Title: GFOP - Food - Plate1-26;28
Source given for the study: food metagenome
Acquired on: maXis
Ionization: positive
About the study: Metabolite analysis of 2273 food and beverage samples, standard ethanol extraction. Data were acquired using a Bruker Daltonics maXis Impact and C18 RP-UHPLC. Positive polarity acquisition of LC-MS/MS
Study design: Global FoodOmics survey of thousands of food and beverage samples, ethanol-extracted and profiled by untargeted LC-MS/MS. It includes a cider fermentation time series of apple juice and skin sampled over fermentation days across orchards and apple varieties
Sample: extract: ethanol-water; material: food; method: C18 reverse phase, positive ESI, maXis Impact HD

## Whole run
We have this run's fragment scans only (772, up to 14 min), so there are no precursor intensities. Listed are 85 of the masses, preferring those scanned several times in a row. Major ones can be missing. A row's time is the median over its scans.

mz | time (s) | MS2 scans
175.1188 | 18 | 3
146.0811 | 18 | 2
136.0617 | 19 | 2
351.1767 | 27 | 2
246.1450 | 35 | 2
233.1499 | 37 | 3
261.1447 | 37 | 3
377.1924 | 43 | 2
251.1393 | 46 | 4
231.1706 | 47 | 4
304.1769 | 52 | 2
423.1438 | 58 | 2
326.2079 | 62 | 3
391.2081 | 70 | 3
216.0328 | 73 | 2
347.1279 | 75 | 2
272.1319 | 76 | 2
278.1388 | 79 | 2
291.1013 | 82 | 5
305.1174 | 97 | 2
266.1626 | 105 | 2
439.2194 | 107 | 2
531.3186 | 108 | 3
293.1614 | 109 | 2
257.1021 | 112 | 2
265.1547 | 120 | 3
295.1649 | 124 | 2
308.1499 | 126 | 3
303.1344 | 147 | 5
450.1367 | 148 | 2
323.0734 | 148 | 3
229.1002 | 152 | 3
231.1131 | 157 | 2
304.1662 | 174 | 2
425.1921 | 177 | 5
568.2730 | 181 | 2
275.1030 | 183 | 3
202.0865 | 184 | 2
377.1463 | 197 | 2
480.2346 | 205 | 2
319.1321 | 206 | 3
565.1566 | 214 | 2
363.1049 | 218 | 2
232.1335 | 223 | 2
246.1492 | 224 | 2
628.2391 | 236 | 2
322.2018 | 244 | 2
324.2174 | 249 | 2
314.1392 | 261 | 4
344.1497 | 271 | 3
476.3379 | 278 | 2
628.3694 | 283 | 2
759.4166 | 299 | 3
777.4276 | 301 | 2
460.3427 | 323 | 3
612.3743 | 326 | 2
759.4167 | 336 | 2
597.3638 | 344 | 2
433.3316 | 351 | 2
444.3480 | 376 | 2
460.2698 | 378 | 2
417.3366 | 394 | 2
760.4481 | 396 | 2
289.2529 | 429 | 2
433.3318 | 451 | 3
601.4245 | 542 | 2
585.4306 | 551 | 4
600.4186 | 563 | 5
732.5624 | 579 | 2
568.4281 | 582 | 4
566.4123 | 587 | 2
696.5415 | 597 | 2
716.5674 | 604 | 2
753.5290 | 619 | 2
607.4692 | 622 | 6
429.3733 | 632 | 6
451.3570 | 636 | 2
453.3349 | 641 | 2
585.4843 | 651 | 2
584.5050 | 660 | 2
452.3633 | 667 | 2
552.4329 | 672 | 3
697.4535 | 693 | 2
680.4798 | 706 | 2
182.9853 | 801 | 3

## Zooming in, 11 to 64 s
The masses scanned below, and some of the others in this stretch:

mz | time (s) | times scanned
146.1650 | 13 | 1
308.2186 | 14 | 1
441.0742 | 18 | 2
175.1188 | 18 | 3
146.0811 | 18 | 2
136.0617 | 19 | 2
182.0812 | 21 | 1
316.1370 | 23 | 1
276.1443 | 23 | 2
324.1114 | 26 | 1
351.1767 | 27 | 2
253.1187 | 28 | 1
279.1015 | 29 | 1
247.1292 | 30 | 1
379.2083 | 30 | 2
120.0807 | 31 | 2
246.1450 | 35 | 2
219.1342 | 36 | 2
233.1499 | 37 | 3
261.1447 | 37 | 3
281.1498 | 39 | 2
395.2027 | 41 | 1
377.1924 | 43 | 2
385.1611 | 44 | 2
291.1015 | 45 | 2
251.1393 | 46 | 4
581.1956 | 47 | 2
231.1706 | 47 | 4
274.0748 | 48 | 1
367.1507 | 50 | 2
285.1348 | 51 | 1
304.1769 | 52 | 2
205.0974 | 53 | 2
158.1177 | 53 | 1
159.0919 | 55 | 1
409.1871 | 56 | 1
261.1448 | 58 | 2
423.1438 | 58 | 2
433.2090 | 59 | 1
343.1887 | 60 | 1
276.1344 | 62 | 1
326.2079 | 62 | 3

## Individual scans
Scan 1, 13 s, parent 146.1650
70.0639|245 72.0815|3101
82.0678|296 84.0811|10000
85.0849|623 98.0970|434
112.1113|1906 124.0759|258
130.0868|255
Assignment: Likely spermidine, NCCCCNCCCN (C7H19N3, [M+H]+). Much of the strong signal is not assigned to this ion.

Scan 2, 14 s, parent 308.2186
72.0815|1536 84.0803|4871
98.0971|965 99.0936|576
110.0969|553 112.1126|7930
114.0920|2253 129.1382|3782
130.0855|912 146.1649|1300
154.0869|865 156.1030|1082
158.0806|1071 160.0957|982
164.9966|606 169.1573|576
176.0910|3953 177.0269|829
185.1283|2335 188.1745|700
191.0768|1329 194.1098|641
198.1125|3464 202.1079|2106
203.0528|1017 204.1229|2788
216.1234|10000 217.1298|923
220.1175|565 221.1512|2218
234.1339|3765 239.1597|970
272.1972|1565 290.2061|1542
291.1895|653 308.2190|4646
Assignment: Likely formula C13H29N3O5 ([M+H]+, ion C13H30N3O5+).
Annotated peaks:
  308.2190: precursor
  272.1972: C13H26N3O3+
  239.1597: C9H23N2O5+
  234.1339: C10H20NO5+
  220.1175: C9H18NO5+
  216.1234: C10H18NO4+
  204.1229: C9H18NO4+
  198.1125: C10H16NO3+
  176.0910: C7H14NO4+
  158.0806: C7H12NO3+
  154.0869: C8H12NO2+
  146.1649: C7H20N3+
  130.0855: C6H12NO2+
  129.1382: C7H17N2+
  114.0920: C6H12NO+
  112.1126: C7H14N+
  110.0969: C7H12N+
  98.0971: C6H12N+
  84.0803: C5H10N+
  72.0815: C4H10N+
Ranked candidates for C13H29N3O5 [M+H]+:
  NCCCNCCCCNCC(=O)C(O)C(O)C(O)CO (in silico) 0.17
  other 0.83

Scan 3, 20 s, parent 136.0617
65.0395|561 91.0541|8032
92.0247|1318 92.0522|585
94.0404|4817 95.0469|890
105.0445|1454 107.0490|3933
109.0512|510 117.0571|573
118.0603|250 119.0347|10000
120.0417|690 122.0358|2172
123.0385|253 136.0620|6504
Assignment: Ion formula C5H6N5+; adduct and structure open. This scan alone may not settle the call.
Annotated peaks:
  136.0620: precursor
  119.0347: C5H3N4+
  94.0404: C4H4N3+
  92.0247: C4H2N3+

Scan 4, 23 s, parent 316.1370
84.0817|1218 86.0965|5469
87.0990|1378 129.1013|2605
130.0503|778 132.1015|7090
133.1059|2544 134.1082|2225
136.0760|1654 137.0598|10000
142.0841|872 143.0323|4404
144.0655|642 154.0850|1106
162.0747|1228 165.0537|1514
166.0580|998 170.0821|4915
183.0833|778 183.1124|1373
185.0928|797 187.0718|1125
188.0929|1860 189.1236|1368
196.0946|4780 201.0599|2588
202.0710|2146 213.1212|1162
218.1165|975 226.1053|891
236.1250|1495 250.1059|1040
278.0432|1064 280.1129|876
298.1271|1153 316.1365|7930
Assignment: Tentatively CC(C)CC(NC(C=O)C(O)C(O)C(O)CO)C(=O)O or a related isomer (C12H23NO7, [M+Na]+). This scan alone may not settle the call.
Annotated peaks:
  316.1365: precursor
  298.1271: C12H21NNaO6+
  236.1250: C11H19NNaO3+
  226.1053: C9H17NNaO4+
  202.0710: C8H12NO5+
  196.0946: C8H15NNaO3+
  170.0821: C8H12NO3+
  165.0537: C9H9O3+
  144.0655: C6H10NO3+
  143.0323: C4H8NaO4+
  142.0841: C5H13NNaO2+
  137.0598: C8H9O2+
  136.0760: C8H10NO+
  132.1015: C6H14NO2+
  130.0503: C5H8NO3+
  86.0965: C5H12N+
  84.0817: C5H10N+
Ranked candidates for C12H23NO7 [M+Na]+:
  CC(C)CC(NC(C=O)C(O)C(O)C(O)CO)C(=O)O 0.24
  CCC(C)C(NC(C=O)C(O)C(O)C(O)CO)C(=O)O (in silico) 0.05
  other 0.71

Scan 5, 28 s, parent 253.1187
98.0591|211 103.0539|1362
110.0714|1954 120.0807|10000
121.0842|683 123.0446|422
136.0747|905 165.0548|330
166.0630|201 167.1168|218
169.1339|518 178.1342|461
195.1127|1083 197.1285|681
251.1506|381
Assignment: Tentatively H-Phe-Ser-OH, NC(Cc1ccccc1)C(=O)NC(CO)C(=O)O or a related isomer (C12H16N2O4, [M+H]+). Likely class: Carboxylic acids and derivatives.
Annotated peaks:
  197.1285: C10H17N2O2+
  195.1127: C10H15N2O2+
  169.1339: C9H17N2O+
  123.0446: C7H7O2+
  120.0807: C8H10N+
  103.0539: C8H7+

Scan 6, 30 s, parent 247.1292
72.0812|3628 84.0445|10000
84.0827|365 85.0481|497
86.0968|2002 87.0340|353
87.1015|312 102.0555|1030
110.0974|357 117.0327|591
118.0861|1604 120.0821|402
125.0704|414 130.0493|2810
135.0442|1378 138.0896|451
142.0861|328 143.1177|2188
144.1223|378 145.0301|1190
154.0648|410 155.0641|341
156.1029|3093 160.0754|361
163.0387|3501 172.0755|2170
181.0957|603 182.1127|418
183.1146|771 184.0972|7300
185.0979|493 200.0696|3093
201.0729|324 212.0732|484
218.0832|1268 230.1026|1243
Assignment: Tentatively gamma-glutamylvaline, CC(C)C(NC(=O)CCC(N)C(=O)O)C(=O)O (C10H18N2O5, [M+H]+). Likely class: Carboxylic acids and derivatives.
Annotated peaks:
  230.1026: C10H16NO5+
  184.0972: C9H14NO3+
  156.1029: C8H14NO2+
  143.1177: C7H15N2O+
  135.0442: C8H7O2+
  130.0493: C5H8NO3+
  125.0704: C6H9N2O+
  118.0861: C5H12NO2+
  117.0327: C8H5O+
  102.0555: C4H8NO2+
  86.0968: C5H12N+
  84.0445: C4H6NO+
  72.0812: C4H10N+
Ranked candidates for C10H18N2O5 [M+H]+:
  gamma-glutamylvaline, CC(C)C(NC(=O)CCC(N)C(=O)O)C(=O)O 0.51
  2-amino-5-[[(1S)-1-carboxybutyl]amino]-5-oxopentanoic acid, CCCC(NC(=O)CCC(N)C(=O)O)C(=O)O 0.04
  H-glu-val-oh, CC(C)C(NC(=O)C(N)CCC(=O)O)C(=O)O 0.03
  other 0.42

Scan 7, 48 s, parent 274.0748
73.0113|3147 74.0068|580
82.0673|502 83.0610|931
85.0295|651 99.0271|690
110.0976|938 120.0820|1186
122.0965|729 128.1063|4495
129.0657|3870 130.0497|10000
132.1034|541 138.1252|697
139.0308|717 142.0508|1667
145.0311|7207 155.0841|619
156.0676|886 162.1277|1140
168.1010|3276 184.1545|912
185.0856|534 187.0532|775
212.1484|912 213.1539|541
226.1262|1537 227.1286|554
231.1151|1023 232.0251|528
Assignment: Ion formula C11H16NO5S+; adduct and structure open. This ion alone may not settle the call.
Annotated peaks:
  168.1010: C9H14NO2+
  145.0311: C6H9O2S+
  142.0508: C6H8NO3+
  130.0497: C5H8NO3+
  128.1063: C7H14NO+
  122.0965: C8H12N+
  99.0271: C5H7S+
  74.0068: C2H4NS+
  73.0113: C3H5S+

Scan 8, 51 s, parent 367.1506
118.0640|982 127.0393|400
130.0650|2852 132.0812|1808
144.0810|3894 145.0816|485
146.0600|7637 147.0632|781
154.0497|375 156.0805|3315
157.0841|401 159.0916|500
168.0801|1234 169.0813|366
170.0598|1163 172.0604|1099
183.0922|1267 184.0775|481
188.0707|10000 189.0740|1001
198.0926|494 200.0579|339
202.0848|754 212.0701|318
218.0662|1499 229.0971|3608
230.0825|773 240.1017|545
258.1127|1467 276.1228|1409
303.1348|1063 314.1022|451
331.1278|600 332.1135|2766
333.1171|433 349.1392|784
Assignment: [M+H]+ of 1-beta-D-Glucopyranosyl-L-tryptophan (C17H22N2O7); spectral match. OCC1OC(n2cc(CC(N)C(=O)O)c3ccccc32)C(O)C(O)C1O. Class: Nucleosides, nucleotides, and analogues > Nucleoside and nucleotide analogues.
Annotated peaks:
  332.1135: C17H18NO6+
  314.1022: C17H16NO5+
  303.1348: C16H19N2O4+
  276.1228: C15H18NO4+
  258.1127: C15H16NO3+
  240.1017: C15H14NO2+
  229.0971: C13H13N2O2+
  218.0662: C8H12NO6+
  188.0707: C11H10NO2+
  183.0922: C12H11N2+
  172.0604: C7H10NO4+
  170.0598: C11H8NO+
  168.0801: C12H10N+
  159.0916: C10H11N2+ tryptophan immonium
  156.0805: C11H10N+
  154.0497: C7H8NO3+
  146.0600: C9H8NO+
  144.0810: C10H10N+
  132.0812: C9H10N+
  130.0650: C9H8N+ indolylmethyl (quinolinium)

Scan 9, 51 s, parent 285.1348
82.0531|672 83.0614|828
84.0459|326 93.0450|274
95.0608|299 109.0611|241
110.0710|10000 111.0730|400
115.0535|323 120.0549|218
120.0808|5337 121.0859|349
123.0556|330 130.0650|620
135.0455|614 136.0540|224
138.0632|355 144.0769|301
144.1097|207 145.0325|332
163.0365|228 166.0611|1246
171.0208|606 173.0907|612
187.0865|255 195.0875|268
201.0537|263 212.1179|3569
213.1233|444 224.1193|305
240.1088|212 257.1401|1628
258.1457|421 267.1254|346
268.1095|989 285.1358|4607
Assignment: Ion formula C15H17N4O2+; adduct and structure open. Likely class: Carboxylic acids and derivatives.
Annotated peaks:
  285.1358: precursor
  257.1401: C14H17N4O+
  212.1179: C13H14N3+
  166.0611: C7H8N3O2+
  130.0650: C9H8N+
  120.0808: C8H10N+
  110.0710: C5H8N3+
Ranked candidates:
  CYCLO(-HIS-PHE), O=C1NC(Cc2cnc[nH]2)C(=O)NC1Cc1ccccc1 as [M+H]+ 0.49
  Phe-his, NC(Cc1ccccc1)C(=O)NC(Cc1cnc[nH]1)C(=O)O as [M+H-H2O]+ 0.14
  other 0.37

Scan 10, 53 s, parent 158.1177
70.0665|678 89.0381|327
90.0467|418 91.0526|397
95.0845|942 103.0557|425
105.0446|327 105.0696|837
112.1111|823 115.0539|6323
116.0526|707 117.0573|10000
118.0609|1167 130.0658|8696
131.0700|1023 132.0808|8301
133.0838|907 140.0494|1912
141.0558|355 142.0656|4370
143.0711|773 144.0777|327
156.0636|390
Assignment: Best ion formula, uncertain: C8H16NO2+. This spectrum alone may not be enough to confirm it. Much of the strong signal is not assigned to this ion.

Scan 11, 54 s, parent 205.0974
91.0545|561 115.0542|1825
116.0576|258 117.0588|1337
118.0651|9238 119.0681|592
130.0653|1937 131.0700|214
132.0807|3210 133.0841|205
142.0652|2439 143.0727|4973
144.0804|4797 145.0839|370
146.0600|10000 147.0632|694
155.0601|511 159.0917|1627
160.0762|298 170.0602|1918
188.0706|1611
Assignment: Tryptophan, C11H12N2O2, [M+H]+, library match (level 2). SMILES c1cccc2c(CC(N)C(=O)O)c[nH]c12.
Annotated peaks:
  188.0706: C11H10NO2+
  170.0602: C11H8NO+
  159.0917: C10H11N2+ tryptophan immonium
  146.0600: C9H8NO+
  144.0804: C10H10N+
  143.0727: C10H9N+•
  142.0652: C10H8N+
  132.0807: C9H10N+ from *Cc1c[nH]c2ccccc12
  130.0653: C9H8N+ indolylmethyl (quinolinium)
  118.0651: C8H8N+ from *c1c[nH]c2ccccc12
  115.0542: C9H7+
  91.0545: C7H7+

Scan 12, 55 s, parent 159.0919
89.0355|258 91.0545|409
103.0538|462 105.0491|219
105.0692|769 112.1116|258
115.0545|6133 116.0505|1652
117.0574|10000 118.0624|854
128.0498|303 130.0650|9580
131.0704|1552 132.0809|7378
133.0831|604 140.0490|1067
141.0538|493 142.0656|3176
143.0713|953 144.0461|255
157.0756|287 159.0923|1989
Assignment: Likely formula C10H10N2 ([M+H]+, ion C10H11N2+).
Annotated peaks:
  159.0923: precursor
  142.0656: C10H8N+
  132.0809: C9H10N+
  130.0650: C9H8N+
  117.0574: C8H7N+•
  115.0545: C9H7+
  105.0692: C8H9+
  103.0538: C8H7+
  91.0545: C7H7+
Ranked candidates for C10H10N2 [M+H]+:
  1,2,3,4-tetrahydropyrrolo[2,3-b]indole, c1ccc2c3c([nH]c2c1)NCC3 0.39
  3-(aziridin-2-yl)-1H-indole, c1ccc2c(C3CN3)c[nH]c2c1 0.10
  2-(1H-indol-3-yl)ethanimine, N=CCc1c[nH]c2ccccc12 0.06
  other 0.45

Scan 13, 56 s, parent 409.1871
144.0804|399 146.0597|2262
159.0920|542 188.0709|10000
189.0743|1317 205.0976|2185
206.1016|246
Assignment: Elutes with scan 11, and the two masses fit one molecule, C11H12N2O2, as [M+H]+ there and [2M+H]+ here. That would make the ion C22H25N4O4+.
Annotated peaks:
  205.0976: C11H13N2O2+
  188.0709: C11H10NO2+
  159.0920: C10H11N2+
  146.0597: C9H8NO+

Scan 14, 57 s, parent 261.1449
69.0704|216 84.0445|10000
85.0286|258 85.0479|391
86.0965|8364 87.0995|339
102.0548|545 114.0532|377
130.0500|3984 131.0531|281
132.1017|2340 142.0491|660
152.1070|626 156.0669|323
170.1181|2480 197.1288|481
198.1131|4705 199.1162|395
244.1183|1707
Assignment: Putatively gamma-Glutamylleucine (C11H20N2O5, [M+H]+): CC(C)CC(NC(=O)CCC(N)C(=O)O)C(=O)O Isomers are not excluded.
Annotated peaks:
  198.1131: C10H16NO3+
  197.1288: C10H17N2O2+
  170.1181: C9H16NO2+
  152.1070: C9H14NO+
  142.0491: C6H8NO3+
  132.1017: C6H14NO2+
  130.0500: C5H8NO3+
  86.0965: C5H12N+
  84.0445: C4H6NO+

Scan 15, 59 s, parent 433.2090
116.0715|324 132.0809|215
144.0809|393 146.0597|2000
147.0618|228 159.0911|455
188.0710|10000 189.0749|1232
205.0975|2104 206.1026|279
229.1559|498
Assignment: Likely formula C21H28N4O6 ([M+H]+, ion C21H29N4O6+).
Annotated peaks:
  205.0975: C11H13N2O2+
  188.0710: C11H10NO2+
  159.0911: C10H11N2+
  146.0597: C9H8NO+

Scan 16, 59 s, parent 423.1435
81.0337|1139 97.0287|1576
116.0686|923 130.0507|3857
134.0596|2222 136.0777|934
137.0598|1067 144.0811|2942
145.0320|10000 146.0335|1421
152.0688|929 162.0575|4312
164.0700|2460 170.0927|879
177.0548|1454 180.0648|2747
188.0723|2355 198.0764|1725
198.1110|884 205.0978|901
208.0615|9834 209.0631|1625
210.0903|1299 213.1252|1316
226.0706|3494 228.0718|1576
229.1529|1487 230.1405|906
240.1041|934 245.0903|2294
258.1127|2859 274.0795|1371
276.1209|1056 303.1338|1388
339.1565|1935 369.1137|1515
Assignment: Fragments with one fitting formula: 170.0927 C7H12N3O2+, 144.0811 C10H10N+, 137.0598 C8H9O2+, 134.0596 C8H8NO+, 97.0287 C5H5O2+, 81.0337 C5H5O+.

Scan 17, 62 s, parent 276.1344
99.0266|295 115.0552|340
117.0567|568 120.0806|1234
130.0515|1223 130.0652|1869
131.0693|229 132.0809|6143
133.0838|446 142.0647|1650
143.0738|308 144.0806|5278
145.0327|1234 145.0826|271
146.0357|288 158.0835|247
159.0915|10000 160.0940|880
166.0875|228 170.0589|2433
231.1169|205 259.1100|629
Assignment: Tentatively tryptophylalanine, CC(NC(=O)C(N)Cc1c[nH]c2ccccc12)C(=O)O or a related isomer (C14H17N3O3, [M+H]+). Likely class: Carboxylic acids and derivatives.
Annotated peaks:
  159.0915: C10H11N2+
  144.0806: C10H10N+
  142.0647: C10H8N+
  132.0809: C9H10N+
  130.0652: C9H8N+
  120.0806: C8H10N+

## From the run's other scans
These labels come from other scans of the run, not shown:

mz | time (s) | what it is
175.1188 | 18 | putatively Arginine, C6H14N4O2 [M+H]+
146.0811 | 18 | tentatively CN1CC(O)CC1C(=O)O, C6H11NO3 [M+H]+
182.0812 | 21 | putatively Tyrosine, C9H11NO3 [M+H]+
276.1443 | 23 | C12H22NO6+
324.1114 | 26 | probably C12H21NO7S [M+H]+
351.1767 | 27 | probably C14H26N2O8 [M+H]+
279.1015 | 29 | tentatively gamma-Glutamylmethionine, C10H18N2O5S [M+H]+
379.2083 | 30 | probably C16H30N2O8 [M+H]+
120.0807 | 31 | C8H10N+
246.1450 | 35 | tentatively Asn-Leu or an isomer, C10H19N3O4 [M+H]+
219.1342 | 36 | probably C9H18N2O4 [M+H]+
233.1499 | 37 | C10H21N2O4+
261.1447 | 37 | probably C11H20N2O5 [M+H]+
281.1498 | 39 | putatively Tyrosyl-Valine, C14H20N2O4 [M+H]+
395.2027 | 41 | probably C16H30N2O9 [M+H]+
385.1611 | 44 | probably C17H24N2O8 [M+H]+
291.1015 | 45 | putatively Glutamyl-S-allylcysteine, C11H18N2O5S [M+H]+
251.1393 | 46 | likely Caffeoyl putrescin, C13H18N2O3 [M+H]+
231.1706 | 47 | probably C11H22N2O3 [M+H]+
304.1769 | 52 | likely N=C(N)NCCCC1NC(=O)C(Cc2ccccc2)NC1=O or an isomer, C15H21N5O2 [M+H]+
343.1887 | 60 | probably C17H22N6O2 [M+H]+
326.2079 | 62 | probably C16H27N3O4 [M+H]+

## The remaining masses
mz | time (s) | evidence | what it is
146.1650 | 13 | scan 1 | likely spermidine, C7H19N3 [M+H]+ (the spectrum may be mixed)
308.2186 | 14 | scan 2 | probably C13H29N3O5 [M+H]+
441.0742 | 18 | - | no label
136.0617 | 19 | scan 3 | probably C5H6N5+
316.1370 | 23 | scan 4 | tentatively CC(C)CC(NC(C=O)C(O)C(O)C(O)CO)C(=O)O or an isomer, C12H23NO7 [M+Na]+
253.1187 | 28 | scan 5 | tentatively H-Phe-Ser-OH or an isomer, C12H16N2O4 [M+H]+
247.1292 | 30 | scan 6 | tentatively gamma-glutamylvaline, C10H18N2O5 [M+H]+
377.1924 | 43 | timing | probably [M+H-H2O]+ of the molecule that gives 395.2027 (C16H30N2O9)
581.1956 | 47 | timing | probably [2M+H]+ of the molecule that gives 291.1015 (putatively Glutamyl-S-allylcysteine)
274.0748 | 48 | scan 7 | probably C11H16NO5S+
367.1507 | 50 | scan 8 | putatively 1-beta-D-Glucopyranosyl-L-tryptophan, C17H22N2O7 [M+H]+
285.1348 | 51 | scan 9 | C15H17N4O2+
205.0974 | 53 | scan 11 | putatively Tryptophan, C11H12N2O2 [M+H]+
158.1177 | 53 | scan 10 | tentatively C8H16NO2+ (the spectrum may be mixed)
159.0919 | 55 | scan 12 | probably C10H10N2 [M+H]+
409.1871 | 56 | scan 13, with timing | probably [2M+H]+ of the molecule that gives 205.0974 (putatively Tryptophan)
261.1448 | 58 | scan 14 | putatively gamma-Glutamylleucine or an isomer, C11H20N2O5 [M+H]+
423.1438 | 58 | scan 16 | no label
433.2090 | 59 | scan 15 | probably C21H28N4O6 [M+H]+
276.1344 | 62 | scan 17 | tentatively tryptophylalanine or an isomer, C14H17N3O3 [M+H]+

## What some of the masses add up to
- At 41 s, 2 masses probably come from one molecule, C16H30N2O9: 395.2027 [M+H]+ and 377.1924 [M+H-H2O]+.
- At 45 s, 2 masses probably come from one molecule, putatively Glutamyl-S-allylcysteine (C11H18N2O5S): 291.1015 [M+H]+ and 581.1956 [2M+H]+.
- At 53 s, 2 masses probably come from one molecule, putatively Tryptophan (C11H12N2O2): 205.0974 [M+H]+ and 409.1871 [2M+H]+.